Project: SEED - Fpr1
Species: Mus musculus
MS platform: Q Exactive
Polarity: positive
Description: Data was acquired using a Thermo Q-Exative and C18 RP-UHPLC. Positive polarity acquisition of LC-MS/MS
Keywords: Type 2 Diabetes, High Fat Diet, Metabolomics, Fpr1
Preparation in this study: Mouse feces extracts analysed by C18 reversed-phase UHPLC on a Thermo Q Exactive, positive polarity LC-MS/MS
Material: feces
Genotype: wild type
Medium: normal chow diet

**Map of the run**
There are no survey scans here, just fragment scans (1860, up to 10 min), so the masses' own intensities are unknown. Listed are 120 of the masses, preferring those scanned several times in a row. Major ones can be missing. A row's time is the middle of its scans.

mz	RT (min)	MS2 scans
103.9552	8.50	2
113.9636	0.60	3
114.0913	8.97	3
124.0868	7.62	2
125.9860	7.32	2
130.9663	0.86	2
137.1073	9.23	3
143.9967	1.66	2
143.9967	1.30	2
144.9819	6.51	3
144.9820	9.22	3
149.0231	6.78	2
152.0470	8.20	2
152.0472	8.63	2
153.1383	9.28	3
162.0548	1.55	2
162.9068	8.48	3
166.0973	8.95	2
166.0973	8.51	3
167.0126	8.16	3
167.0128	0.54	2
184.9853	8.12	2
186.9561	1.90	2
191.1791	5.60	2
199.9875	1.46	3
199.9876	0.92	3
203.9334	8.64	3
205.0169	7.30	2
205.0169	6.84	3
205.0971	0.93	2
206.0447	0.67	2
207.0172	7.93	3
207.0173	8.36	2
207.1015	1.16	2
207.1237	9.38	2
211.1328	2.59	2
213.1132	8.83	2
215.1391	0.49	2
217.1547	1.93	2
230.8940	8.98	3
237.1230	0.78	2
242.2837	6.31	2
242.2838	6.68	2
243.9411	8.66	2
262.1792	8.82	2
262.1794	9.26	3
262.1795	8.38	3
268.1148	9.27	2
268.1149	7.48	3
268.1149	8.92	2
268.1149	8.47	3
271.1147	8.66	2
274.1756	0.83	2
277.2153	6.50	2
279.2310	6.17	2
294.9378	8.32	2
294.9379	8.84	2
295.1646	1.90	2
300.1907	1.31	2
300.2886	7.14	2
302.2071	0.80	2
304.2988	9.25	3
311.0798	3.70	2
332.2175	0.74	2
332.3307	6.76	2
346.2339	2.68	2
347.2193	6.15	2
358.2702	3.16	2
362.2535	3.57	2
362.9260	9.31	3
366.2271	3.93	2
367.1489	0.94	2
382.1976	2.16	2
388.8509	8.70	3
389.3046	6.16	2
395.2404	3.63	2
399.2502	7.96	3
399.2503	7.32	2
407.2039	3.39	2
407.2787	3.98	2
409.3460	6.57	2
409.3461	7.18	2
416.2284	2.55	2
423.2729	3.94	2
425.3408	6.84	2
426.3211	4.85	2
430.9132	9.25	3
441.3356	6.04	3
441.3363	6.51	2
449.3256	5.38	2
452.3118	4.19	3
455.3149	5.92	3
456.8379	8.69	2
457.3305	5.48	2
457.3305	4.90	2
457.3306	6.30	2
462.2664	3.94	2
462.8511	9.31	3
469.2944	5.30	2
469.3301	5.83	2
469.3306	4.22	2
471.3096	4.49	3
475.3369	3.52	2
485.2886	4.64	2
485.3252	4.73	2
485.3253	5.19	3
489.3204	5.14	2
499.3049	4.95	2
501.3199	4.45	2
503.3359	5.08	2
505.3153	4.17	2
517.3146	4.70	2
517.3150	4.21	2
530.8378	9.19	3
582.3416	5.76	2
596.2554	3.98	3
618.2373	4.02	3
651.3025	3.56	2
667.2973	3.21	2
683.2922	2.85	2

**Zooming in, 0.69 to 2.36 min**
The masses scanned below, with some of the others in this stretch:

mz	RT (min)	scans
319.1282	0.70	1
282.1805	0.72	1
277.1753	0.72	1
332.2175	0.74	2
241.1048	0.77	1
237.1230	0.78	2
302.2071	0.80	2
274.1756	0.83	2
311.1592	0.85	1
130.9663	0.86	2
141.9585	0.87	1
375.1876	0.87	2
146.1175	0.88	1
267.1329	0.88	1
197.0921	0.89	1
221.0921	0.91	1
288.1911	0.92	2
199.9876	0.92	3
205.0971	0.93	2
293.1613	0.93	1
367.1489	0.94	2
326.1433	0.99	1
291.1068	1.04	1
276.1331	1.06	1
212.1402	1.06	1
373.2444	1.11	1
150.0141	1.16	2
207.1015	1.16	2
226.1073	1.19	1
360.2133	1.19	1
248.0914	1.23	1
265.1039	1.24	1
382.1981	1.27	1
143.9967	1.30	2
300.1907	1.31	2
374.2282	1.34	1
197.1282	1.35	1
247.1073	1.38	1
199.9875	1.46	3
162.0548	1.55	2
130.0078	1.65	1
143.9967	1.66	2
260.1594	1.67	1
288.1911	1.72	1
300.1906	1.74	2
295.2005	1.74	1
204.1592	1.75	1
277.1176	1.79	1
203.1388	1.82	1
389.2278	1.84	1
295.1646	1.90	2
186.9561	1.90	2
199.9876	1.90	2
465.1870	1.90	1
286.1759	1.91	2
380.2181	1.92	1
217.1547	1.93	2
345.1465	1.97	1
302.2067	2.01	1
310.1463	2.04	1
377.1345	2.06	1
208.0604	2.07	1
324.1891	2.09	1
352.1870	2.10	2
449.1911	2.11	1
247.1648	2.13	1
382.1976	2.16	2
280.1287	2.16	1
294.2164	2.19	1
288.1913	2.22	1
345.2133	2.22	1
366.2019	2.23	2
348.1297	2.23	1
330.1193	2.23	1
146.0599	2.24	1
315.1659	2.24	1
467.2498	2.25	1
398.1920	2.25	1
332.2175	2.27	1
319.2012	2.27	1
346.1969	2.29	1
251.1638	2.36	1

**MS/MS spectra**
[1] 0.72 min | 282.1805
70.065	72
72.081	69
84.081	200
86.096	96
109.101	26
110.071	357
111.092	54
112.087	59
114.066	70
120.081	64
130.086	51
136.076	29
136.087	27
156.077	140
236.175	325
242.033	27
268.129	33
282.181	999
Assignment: [M+H]+ of C14H23N3O3; probably 3-(1H-imidazol-5-yl)-2-(octanoylamino)propanoic acid, CCCCCCCC(=O)NC(Cc1cnc[nH]1)C(=O)O or a near isomer. Confidence 0.73.
Structure candidates for C14H23N3O3 [M+H]+, most likely first: 3-(1H-imidazol-5-yl)-2-(octanoylamino)propanoic acid, CCCCCCCC(=O)NC(Cc1cnc[nH]1)C(=O)O (0.20); not listed (0.80)
Annotated peaks: 282.181 precursor; 236.175 C13H22N3O+ (loss of CH2O2); 156.077 C6H10N3O2+; 136.087 C7H10N3+; 136.076 C8H10NO+; 130.086 C6H12NO2+; 120.081 C8H10N+; 114.066 C4H8N3O+; 112.087 C5H10N3+; 111.092 C6H11N2+; 110.071 C5H8N3+; 109.101 C8H13+; 86.096 C5H12N+; 84.081 C5H10N+; 72.081 C4H10N+; 70.065 C4H8N+

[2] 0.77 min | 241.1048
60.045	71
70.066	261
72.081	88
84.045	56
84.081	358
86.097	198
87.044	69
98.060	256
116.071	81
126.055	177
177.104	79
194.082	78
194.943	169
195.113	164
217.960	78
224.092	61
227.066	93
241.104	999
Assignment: Fragments with one fitting formula: 116.071 C5H10NO2+, 98.060 C5H8NO+, 87.044 C4H7O2+, 86.097 C5H12N+, 84.081 C5H10N+, 84.045 C4H6NO+, 72.081 C4H10N+, 70.066 C4H8N+, 60.045 C2H6NO+. Formula: undetermined. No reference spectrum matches.

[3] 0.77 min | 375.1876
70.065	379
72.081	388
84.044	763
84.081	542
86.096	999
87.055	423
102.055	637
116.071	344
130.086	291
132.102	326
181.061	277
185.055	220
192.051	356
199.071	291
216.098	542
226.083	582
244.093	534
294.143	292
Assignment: Tentatively Asn-Glu-Ile, CCC(C)C(NC(=O)C(CCC(=O)O)NC(=O)C(N)CC(N)=O)C(=O)O or a related isomer (C15H26N4O7, [M+H]+). Confidence 0.52.
Structure candidates for C15H26N4O7 [M+H]+, most likely first: Asn-Glu-Ile, CCC(C)C(NC(=O)C(CCC(=O)O)NC(=O)C(N)CC(N)=O)C(=O)O (0.34); Asn-Glu-Leu, CC(C)CC(NC(=O)C(CCC(=O)O)NC(=O)C(N)CC(N)=O)C(=O)O (0.03); not listed (0.63)
Annotated peaks: 244.093 C9H14N3O5+; 226.083 C9H12N3O4+; 216.098 C8H14N3O4+; 199.071 C8H11N2O4+; 185.055 C7H9N2O4+; 181.061 C8H9N2O3+; 132.102 C6H14NO2+; 130.086 C6H12NO2+; 116.071 C5H10NO2+; 102.055 C4H8NO2+; 87.055 C3H7N2O+; 86.096 C5H12N+; 84.081 C5H10N+; 84.044 C4H6NO+; 72.081 C4H10N+; 70.065 C4H8N+

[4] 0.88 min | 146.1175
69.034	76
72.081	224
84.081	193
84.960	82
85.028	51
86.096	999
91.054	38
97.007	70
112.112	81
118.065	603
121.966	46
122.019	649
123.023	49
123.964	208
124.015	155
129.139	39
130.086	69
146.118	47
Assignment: The ion is C7H16NO2+.

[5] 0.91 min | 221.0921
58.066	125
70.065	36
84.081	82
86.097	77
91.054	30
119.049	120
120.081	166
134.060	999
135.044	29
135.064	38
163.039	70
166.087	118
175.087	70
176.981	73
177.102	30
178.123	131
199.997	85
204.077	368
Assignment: Best ion formula, uncertain: C11H13N2O3+. Confidence 0.64.
Annotated peaks: 175.087 C10H11N2O+ (loss of CH2O2); 166.087 C9H12NO2+ (loss of C2HNO); 163.039 C9H7O3+ (loss of C2H6N2); 134.060 C8H8NO+ (loss of C3H5NO2); 120.081 C8H10N+; 119.049 C8H7O+; 84.081 C5H10N+; 58.066 C3H8N+

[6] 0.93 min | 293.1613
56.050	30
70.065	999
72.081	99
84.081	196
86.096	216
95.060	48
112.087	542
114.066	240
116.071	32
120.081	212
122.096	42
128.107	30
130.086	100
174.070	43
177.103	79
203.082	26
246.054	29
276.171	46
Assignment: Fragments with one fitting formula: 130.086 C6H12NO2+, 120.081 C8H10N+, 114.066 C4H8N3O+, 112.087 C5H10N3+, 86.096 C5H12N+, 84.081 C5H10N+, 72.081 C4H10N+, 70.065 C4H8N+. Formula: undetermined. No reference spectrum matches.

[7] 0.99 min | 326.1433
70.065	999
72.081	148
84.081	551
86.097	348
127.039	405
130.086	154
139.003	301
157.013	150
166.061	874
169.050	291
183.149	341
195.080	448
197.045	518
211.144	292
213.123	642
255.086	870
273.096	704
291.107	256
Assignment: The ion is C12H24NO9+. A better scan would help confirm this. Confidence 0.91.
Annotated peaks: 291.107 C12H19O8+ (loss of H2O + NH3); 273.096 C12H17O7+ (loss of 2 H2O + NH3); 255.086 C12H15O6+; 197.045 C9H9O5+; 169.050 C8H9O4+; 166.061 C9H10O3+•; 157.013 C6H5O5+; 127.039 C6H7O3+

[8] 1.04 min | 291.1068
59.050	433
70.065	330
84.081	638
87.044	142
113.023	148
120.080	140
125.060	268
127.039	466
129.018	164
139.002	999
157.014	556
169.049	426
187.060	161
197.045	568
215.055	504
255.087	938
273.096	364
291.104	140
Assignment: Mass differences fit H2O to 273.096, 2 H2O to 255.087. Fragments with one fitting formula: 157.014 C6H5O5+, 127.039 C6H7O3+, 125.060 C7H9O2+, 120.080 C8H10N+, 113.023 C5H5O3+, 87.044 C4H7O2+, 84.081 C5H10N+, 70.065 C4H8N+, 59.050 C3H7O+. Formula: undetermined. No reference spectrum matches.

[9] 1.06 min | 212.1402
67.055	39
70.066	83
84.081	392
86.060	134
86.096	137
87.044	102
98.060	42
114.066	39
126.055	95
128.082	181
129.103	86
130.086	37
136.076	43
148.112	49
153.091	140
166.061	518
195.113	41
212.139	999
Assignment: Best ion formula, uncertain: C10H18N3O2+. This spectrum alone may not be enough to confirm it. Confidence 0.60.
Structure candidates, most likely first: O=C1C2CCCN2C(=O)C2CCCN12 as [M+NH4]+ (0.11); NCCCC1NC(=O)C2CCCN2C1=O as [M+H]+ (0.09); not listed (0.80)
Annotated peaks: 212.139 precursor; 195.113 C10H15N2O2+ (loss of NH3); 153.091 C9H13O2+ (loss of CH5N3); 136.076 C8H10NO+ (loss of C2H8N2O); 129.103 C6H13N2O+ (loss of C4H5NO); 128.082 C5H10N3O+ (loss of C5H8O); 126.055 C6H8NO2+ (loss of C4H10N2); 114.066 C4H8N3O+ (loss of C6H10O); 98.060 C5H8NO+; 87.044 C4H7O2+; 86.096 C5H12N+; 86.060 C4H8NO+; 84.081 C5H10N+; 70.066 C4H8N+; 67.055 C5H7+

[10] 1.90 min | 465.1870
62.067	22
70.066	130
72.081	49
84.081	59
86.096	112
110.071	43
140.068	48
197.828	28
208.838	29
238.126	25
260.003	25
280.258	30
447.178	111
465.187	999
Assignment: Mass differences fit H2O to 447.178. Fragments with one fitting formula: 110.071 C5H8N3+, 86.096 C5H12N+, 84.081 C5H10N+, 72.081 C4H10N+, 70.066 C4H8N+. Formula: undetermined. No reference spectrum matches.

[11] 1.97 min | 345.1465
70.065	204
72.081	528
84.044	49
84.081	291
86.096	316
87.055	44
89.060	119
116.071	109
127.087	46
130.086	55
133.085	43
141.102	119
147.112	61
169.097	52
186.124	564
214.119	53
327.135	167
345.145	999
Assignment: Fragments with one fitting formula: 169.097 C8H13N2O2+, 147.112 C6H15N2O2+, 141.102 C7H13N2O+, 130.086 C6H12NO2+, 127.087 C6H11N2O+, 116.071 C5H10NO2+, 89.060 C4H9O2+, 87.055 C3H7N2O+, 86.096 C5H12N+, 84.081 C5H10N+, 84.044 C4H6NO+, 72.081 C4H10N+, 70.065 C4H8N+. Formula: undetermined. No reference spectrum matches.

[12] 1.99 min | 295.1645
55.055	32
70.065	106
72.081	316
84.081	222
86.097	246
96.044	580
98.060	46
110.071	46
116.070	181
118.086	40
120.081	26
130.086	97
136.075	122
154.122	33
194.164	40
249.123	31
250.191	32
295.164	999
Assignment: The ion is C15H23N2O4+. Confidence 0.93.
Annotated peaks: 295.164 precursor; 249.123 C13H17N2O3+ (loss of C2H6O); 154.122 C9H16NO+; 136.075 C8H10NO+; 130.086 C6H12NO2+; 120.081 C8H10N+; 118.086 C5H12NO2+; 116.070 C5H10NO2+; 98.060 C5H8NO+; 96.044 C5H6NO+; 86.097 C5H12N+; 84.081 C5H10N+; 72.081 C4H10N+; 70.065 C4H8N+; 55.055 C4H7+

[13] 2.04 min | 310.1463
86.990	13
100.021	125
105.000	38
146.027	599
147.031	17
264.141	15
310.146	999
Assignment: Level 4: C16H23NO3S | [M+H]+.
Annotated peaks: 310.146 precursor; 146.027 C5H8NO2S+; 105.000 C3H5O2S+; 100.021 C4H6NS+

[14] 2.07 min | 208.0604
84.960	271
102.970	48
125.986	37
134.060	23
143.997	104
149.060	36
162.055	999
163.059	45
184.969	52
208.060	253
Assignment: Ion C10H10NO4+, likely [M+H]+ of C10H9NO4; structure open. Confidence 0.90.
Annotated peaks: 208.060 precursor; 162.055 C9H8NO2+ (loss of CH2O2)

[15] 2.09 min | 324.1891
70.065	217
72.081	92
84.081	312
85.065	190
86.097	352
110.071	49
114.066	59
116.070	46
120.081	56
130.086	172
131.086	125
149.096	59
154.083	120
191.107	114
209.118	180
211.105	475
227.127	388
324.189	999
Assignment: Ion C14H27N3NaO4+, likely [M+Na]+ of C14H27N3O4; structure open. This ion alone may not settle the call. Confidence 0.92.
Annotated peaks: 324.189 precursor; 227.127 C12H19O4+ (loss of C2H8N3Na); 211.105 C8H16N2NaO3+; 209.118 C12H17O3+; 191.107 C12H15O2+; 154.083 C6H13NNaO2+; 149.096 C10H13O+; 131.086 C10H11+; 130.086 C6H12NO2+; 120.081 C8H10N+; 116.070 C5H10NO2+; 114.066 C4H8N3O+; 110.071 C5H8N3+; 86.097 C5H12N+; 85.065 C5H9O+; 84.081 C5H10N+; 72.081 C4H10N+; 70.065 C4H8N+

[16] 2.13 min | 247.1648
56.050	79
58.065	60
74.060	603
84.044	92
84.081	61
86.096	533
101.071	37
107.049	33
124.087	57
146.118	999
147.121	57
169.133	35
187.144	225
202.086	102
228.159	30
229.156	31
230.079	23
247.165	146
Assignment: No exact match. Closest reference: Thr-Ile, CCC(C)C(NC(=O)C(N)C(C)O)C(=O)O ([M+H]+ 233.1496), shifted by +14.0157 (+CH2). 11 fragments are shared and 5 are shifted. So [M+H]+ of C11H22N2O4. Suggests one more CH2 (methylated form or homolog). Treat the relationship as a lead only.
Annotated peaks: 247.165 precursor; 229.156 C11H21N2O3+ (loss of H2O); 187.144 C9H19N2O2+ (loss of C2H4O2); 169.133 C9H17N2O+ (loss of C2H6O3); 146.118 C7H16NO2+; 101.071 C4H9N2O+; 86.096 C5H12N+; 84.081 C5H10N+; 84.044 C4H6NO+; 74.060 C3H8NO+; 58.065 C3H8N+; 56.050 C3H6N+

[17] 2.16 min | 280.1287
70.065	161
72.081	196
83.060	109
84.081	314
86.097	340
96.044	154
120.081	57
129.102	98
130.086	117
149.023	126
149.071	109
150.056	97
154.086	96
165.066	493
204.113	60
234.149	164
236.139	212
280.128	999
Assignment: Ion C13H18N3O4+; neutral C13H17N3O4, RDBE 7; structure open.
Annotated peaks: 280.128 precursor; 236.139 C12H18N3O2+ (loss of CO2); 204.113 C11H14N3O+ (loss of C2H4O3); 165.066 C8H9N2O2+; 154.086 C8H12NO2+; 150.056 C8H8NO2+; 149.071 C8H9N2O+; 149.023 C8H5O3+; 130.086 C6H12NO2+; 129.102 C6H13N2O+; 120.081 C8H10N+; 96.044 C5H6NO+; 86.097 C5H12N+; 84.081 C5H10N+; 83.060 C4H7N2+; 72.081 C4H10N+; 70.065 C4H8N+

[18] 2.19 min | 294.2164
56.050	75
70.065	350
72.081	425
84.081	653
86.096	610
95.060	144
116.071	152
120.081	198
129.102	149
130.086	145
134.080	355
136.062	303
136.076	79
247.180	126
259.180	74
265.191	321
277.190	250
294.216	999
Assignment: Precursor ion composition C16H28N3O2+; no structure assigned.
Annotated peaks: 294.216 precursor; 277.190 C16H25N2O2+ (loss of NH3); 265.191 C15H25N2O2+ (loss of CH3N); 259.180 C16H23N2O+ (loss of H2O + NH3); 247.180 C15H23N2O+ (loss of CH5NO); 136.076 C8H10NO+; 130.086 C6H12NO2+; 129.102 C6H13N2O+; 120.081 C8H10N+; 116.071 C5H10NO2+; 95.060 C5H7N2+; 86.096 C5H12N+; 84.081 C5H10N+; 72.081 C4H10N+; 70.065 C4H8N+; 56.050 C3H6N+

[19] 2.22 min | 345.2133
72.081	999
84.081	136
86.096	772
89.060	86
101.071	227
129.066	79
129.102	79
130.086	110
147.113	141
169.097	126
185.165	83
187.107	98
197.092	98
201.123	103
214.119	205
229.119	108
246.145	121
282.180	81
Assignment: Ion C15H29N4O5+, likely [M+H]+ of C15H28N4O5; structure open. Confidence 0.93.
Structure candidates for C15H28N4O5 [M+H]+, most likely first: Val-Asn-Ile, CCC(C)C(NC(=O)C(CC(N)=O)NC(=O)C(N)C(C)C)C(=O)O (0.19); Val-Asn-Leu, CC(C)CC(NC(=O)C(CC(N)=O)NC(=O)C(N)C(C)C)C(=O)O (0.05); not listed (0.76)
Annotated peaks: 282.180 C14H24N3O3+ (loss of CH5NO2); 246.145 C10H20N3O4+ (loss of C5H9NO); 229.119 C10H17N2O4+; 214.119 C9H16N3O3+; 201.123 C9H17N2O3+; 197.092 C9H13N2O3+; 187.107 C8H15N2O3+; 185.165 C10H21N2O+; 169.097 C8H13N2O2+; 147.113 C6H15N2O2+; 130.086 C6H12NO2+; 129.102 C6H13N2O+; 129.066 C5H9N2O2+; 101.071 C4H9N2O+; 89.060 C4H9O2+; 86.096 C5H12N+; 84.081 C5H10N+; 72.081 C4H10N+

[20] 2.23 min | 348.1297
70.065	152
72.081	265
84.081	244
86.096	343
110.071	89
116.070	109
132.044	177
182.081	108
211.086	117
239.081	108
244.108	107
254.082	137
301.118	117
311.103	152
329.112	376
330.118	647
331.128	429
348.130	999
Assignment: Tentative formulas, best first: C15H18N5O5+ 0.78. Top candidate: [M+H]+ of C15H17N5O5. Assuming C15H18N5O5+: fragments: 330.118 C15H16N5O4+, 244.108 C13H14N3O2+, 239.081 C14H11N2O2+, 211.086 C13H11N2O+, 182.081 C9H12NO3+, 132.044 C8H6NO+, 116.070 C5H10NO2+, 110.071 C5H8N3+, 86.096 C5H12N+, 84.081 C5H10N+, 72.081 C4H10N+, 70.065 C4H8N+. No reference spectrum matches.

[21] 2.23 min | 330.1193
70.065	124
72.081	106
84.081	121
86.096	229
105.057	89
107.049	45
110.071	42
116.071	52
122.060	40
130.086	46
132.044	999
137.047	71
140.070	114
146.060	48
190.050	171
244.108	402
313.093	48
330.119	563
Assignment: Fragments with one fitting formula: 116.071 C5H10NO2+, 86.096 C5H12N+, 84.081 C5H10N+, 72.081 C4H10N+, 70.065 C4H8N+. Formula: undetermined. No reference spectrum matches.

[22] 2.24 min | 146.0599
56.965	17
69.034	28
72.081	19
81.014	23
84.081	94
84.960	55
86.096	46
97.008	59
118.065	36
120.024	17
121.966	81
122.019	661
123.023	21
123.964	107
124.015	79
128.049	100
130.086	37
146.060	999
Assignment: Best ion formula, uncertain: C9H8NO+.

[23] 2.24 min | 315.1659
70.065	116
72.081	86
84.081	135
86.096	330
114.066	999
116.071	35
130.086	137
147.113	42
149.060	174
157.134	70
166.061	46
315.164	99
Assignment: Ion C13H23N4O5+, likely [M+H]+ of C13H22N4O5; structure open. Confidence 0.81.
Annotated peaks: 315.164 precursor; 166.061 C7H8N3O2+; 157.134 C8H17N2O+; 149.060 C9H9O2+; 147.113 C6H15N2O2+; 130.086 C6H12NO2+; 114.066 C4H8N3O+; 86.096 C5H12N+; 84.081 C5H10N+; 72.081 C4H10N+; 70.065 C4H8N+

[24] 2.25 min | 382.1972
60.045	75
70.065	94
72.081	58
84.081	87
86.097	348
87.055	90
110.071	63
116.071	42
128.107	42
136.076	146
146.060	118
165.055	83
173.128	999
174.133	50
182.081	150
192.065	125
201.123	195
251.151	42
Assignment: Ion C18H28N3O6+, likely [M+H]+ of C18H27N3O6; structure open. Confidence 1.00. Class: Polypeptides.
Annotated peaks: 201.123 C9H17N2O3+; 192.065 C10H10NO3+; 182.081 C9H12NO3+; 173.128 C8H17N2O2+; 165.055 C9H9O3+; 146.060 C9H8NO+; 136.076 C8H10NO+; 128.107 C7H14NO+; 116.071 C5H10NO2+; 110.071 C5H8N3+; 87.055 C3H7N2O+; 86.097 C5H12N+; 84.081 C5H10N+; 72.081 C4H10N+; 70.065 C4H8N+; 60.045 C2H6NO+

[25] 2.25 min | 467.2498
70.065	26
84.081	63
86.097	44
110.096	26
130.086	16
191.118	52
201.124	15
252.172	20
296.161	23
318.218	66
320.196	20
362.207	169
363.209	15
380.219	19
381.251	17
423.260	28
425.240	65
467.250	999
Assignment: Ion C22H35N4O7+, likely [M+H]+ of C22H34N4O7; structure open. Confidence 0.80. Class: Carboxylic acids and derivatives. A better scan would help confirm this.
Structure candidates for C22H34N4O7 [M+H]+, most likely first: CC(=O)NC(CCCCN=c1ccn(CCCCC(NC(C)=O)C(=O)O)c(C)c1O)C(=O)O (0.24); not listed (0.76)
Annotated peaks: 467.250 precursor; 425.240 C20H33N4O6+ (loss of C2H2O); 423.260 C21H35N4O5+ (loss of CO2); 380.219 C19H30N3O5+ (loss of C3H5NO2); 362.207 C19H28N3O4+; 320.196 C17H26N3O3+; 318.218 C18H28N3O2+; 296.161 C14H22N3O4+; 201.124 C9H17N2O3+; 191.118 C11H15N2O+; 130.086 C6H12NO2+; 110.096 C7H12N+; 86.097 C5H12N+; 84.081 C5H10N+; 70.065 C4H8N+

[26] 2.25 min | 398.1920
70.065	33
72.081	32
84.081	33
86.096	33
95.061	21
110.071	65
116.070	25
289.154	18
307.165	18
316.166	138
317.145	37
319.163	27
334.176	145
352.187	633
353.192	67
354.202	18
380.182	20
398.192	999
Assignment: Best ion formula, uncertain: C18H28N3O7+. Confidence 0.64.
Annotated peaks: 398.192 precursor; 352.187 C17H26N3O5+ (loss of CH2O2); 334.176 C17H24N3O4+ (loss of CH2O2 + H2O); 316.166 C17H22N3O3+; 110.071 C5H8N3+; 86.096 C5H12N+; 84.081 C5H10N+; 72.081 C4H10N+; 70.065 C4H8N+

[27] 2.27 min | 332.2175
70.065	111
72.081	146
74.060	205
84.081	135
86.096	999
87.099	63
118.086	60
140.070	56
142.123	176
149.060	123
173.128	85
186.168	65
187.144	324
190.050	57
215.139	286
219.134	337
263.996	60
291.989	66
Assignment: Tentatively Ile-Thr-Val, CCC(C)C(N)C(=O)NC(C(=O)NC(C(=O)O)C(C)C)C(C)O or a related isomer (C15H29N3O5, [M+H]+). Confidence 0.52.
Structure candidates for C15H29N3O5 [M+H]+, most likely first: Ile-Thr-Val, CCC(C)C(N)C(=O)NC(C(=O)NC(C(=O)O)C(C)C)C(C)O (0.41); Leu-Thr-Val, CC(C)CC(N)C(=O)NC(C(=O)NC(C(=O)O)C(C)C)C(C)O (0.07); not listed (0.52)
Annotated peaks: 219.134 C9H19N2O4+; 215.139 C10H19N2O3+; 187.144 C9H19N2O2+; 173.128 C8H17N2O2+; 149.060 C9H9O2+; 142.123 C8H16NO+; 140.070 C7H10NO2+; 118.086 C5H12NO2+; 86.096 C5H12N+; 84.081 C5H10N+; 74.060 C3H8NO+; 72.081 C4H10N+; 70.065 C4H8N+

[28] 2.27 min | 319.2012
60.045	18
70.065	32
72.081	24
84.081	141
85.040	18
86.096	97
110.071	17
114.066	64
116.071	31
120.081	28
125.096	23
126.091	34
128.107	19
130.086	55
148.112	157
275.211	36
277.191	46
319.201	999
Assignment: Ion C18H27N2O3+; neutral C18H26N2O3, RDBE 7; structure open.
Annotated peaks: 319.201 precursor; 277.191 C16H25N2O2+ (loss of C2H2O); 275.211 C17H27N2O+ (loss of CO2); 148.112 C10H14N+; 130.086 C6H12NO2+; 128.107 C7H14NO+; 126.091 C7H12NO+; 125.096 C8H13O+; 120.081 C8H10N+; 116.071 C5H10NO2+; 86.096 C5H12N+; 85.040 C3H5N2O+; 84.081 C5H10N+; 72.081 C4H10N+; 70.065 C4H8N+; 60.045 C2H6NO+

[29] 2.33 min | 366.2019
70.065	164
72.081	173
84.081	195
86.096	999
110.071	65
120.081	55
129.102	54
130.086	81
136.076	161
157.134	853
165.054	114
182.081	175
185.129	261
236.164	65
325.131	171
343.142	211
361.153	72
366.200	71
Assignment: Ion C18H28N3O5+, likely [M+H]+ of C18H27N3O5; structure open. Confidence 0.97.
Structure candidates for C18H27N3O5 [M+H]+, most likely first: Ile-Ala-Tyr, CCC(C)C(N)C(=O)NC(C)C(=O)NC(Cc1ccc(O)cc1)C(=O)O (0.17); Ala-Ile-Tyr, CCC(C)C(NC(=O)C(C)N)C(=O)NC(Cc1ccc(O)cc1)C(=O)O (0.10); Leu-Ala-Tyr, CC(C)CC(N)C(=O)NC(C)C(=O)NC(Cc1ccc(O)cc1)C(=O)O (0.06); not listed (0.67)
Annotated peaks: 366.200 precursor; 236.164 C14H22NO2+; 185.129 C9H17N2O2+; 182.081 C9H12NO3+; 165.054 C9H9O3+; 157.134 C8H17N2O+; 136.076 C8H10NO+; 130.086 C6H12NO2+; 129.102 C6H13N2O+; 120.081 C8H10N+; 110.071 C5H8N3+; 86.096 C5H12N+; 84.081 C5H10N+; 72.081 C4H10N+; 70.065 C4H8N+

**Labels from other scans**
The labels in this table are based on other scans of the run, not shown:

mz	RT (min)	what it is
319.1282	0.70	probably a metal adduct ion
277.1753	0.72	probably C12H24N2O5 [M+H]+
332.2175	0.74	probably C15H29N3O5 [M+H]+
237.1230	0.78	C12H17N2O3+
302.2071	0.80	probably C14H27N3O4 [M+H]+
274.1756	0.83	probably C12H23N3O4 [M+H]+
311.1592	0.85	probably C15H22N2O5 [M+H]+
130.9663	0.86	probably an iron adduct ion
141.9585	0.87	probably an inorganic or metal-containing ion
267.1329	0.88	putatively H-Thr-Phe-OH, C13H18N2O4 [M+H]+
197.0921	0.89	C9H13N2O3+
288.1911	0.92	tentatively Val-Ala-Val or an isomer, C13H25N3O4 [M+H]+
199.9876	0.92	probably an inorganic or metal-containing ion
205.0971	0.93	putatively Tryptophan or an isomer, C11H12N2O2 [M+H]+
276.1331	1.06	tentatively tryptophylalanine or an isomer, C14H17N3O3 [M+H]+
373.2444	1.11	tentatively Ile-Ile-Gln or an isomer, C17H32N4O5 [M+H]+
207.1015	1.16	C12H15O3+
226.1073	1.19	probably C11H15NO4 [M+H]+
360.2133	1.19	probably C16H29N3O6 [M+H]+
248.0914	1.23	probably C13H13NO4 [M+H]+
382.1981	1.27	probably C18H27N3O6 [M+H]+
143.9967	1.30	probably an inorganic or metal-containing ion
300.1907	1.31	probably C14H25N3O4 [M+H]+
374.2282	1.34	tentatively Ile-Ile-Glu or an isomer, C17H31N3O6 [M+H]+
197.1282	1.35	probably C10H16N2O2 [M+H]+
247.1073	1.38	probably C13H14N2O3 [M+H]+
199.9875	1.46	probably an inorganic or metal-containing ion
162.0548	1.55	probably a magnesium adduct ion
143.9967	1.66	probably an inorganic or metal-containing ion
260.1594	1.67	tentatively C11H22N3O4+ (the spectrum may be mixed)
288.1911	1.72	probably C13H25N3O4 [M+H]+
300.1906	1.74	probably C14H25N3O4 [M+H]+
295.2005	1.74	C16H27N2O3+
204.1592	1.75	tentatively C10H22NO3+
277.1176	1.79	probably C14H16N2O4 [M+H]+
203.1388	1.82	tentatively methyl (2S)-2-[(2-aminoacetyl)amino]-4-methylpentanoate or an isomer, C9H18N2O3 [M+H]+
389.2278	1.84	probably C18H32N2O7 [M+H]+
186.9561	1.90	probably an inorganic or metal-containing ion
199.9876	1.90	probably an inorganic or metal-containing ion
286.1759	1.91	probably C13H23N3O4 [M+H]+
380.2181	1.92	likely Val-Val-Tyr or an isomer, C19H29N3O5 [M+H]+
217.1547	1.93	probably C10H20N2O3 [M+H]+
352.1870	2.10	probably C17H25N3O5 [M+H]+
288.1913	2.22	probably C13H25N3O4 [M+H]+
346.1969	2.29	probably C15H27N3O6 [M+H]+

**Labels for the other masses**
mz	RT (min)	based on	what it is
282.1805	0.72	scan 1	likely 3-(1H-imidazol-5-yl)-2-(octanoylamino)propanoic acid or an isomer, C14H23N3O3 [M+H]+
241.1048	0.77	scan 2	unassigned
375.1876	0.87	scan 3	tentatively Asn-Glu-Ile or an isomer, C15H26N4O7 [M+H]+
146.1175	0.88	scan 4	probably C7H16NO2+
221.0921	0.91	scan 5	tentatively C11H13N2O3+
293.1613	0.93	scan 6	unassigned
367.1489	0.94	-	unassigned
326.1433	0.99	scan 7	probably C12H24NO9+
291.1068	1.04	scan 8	unassigned
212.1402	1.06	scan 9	tentatively C10H18N3O2+
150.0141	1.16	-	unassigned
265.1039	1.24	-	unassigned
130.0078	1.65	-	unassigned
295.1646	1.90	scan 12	C15H23N2O4+
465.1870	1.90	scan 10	unassigned
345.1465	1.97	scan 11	unassigned
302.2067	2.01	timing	probably [M+H]+ of the molecule that gives 324.1891 (C14H27N3O4)
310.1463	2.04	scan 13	probably C16H23NO3S [M+H]+
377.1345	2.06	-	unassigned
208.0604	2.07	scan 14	probably C10H9NO4 [M+H]+
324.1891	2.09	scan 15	probably C14H27N3O4 [M+Na]+
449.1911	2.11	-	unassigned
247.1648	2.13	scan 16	probably C11H22N2O4 [M+H]+
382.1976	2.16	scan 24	probably C18H27N3O6 [M+H]+
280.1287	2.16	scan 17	C13H18N3O4+
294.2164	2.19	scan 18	C16H28N3O2+
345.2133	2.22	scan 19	probably C15H28N4O5 [M+H]+
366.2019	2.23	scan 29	probably C18H27N3O5 [M+H]+
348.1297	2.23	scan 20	unassigned
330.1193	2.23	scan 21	unassigned
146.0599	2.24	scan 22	tentatively C9H8NO+
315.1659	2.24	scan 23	probably C13H22N4O5 [M+H]+
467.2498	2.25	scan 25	probably C22H34N4O7 [M+H]+
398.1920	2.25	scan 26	tentatively C18H28N3O7+
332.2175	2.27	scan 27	tentatively Ile-Thr-Val or an isomer, C15H29N3O5 [M+H]+
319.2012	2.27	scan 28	C18H27N2O3+
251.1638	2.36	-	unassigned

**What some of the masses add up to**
- At 2.09 min, 2 masses probably come from one molecule, C14H27N3O4: 324.1891 [M+Na]+ and 302.2067 [M+H]+.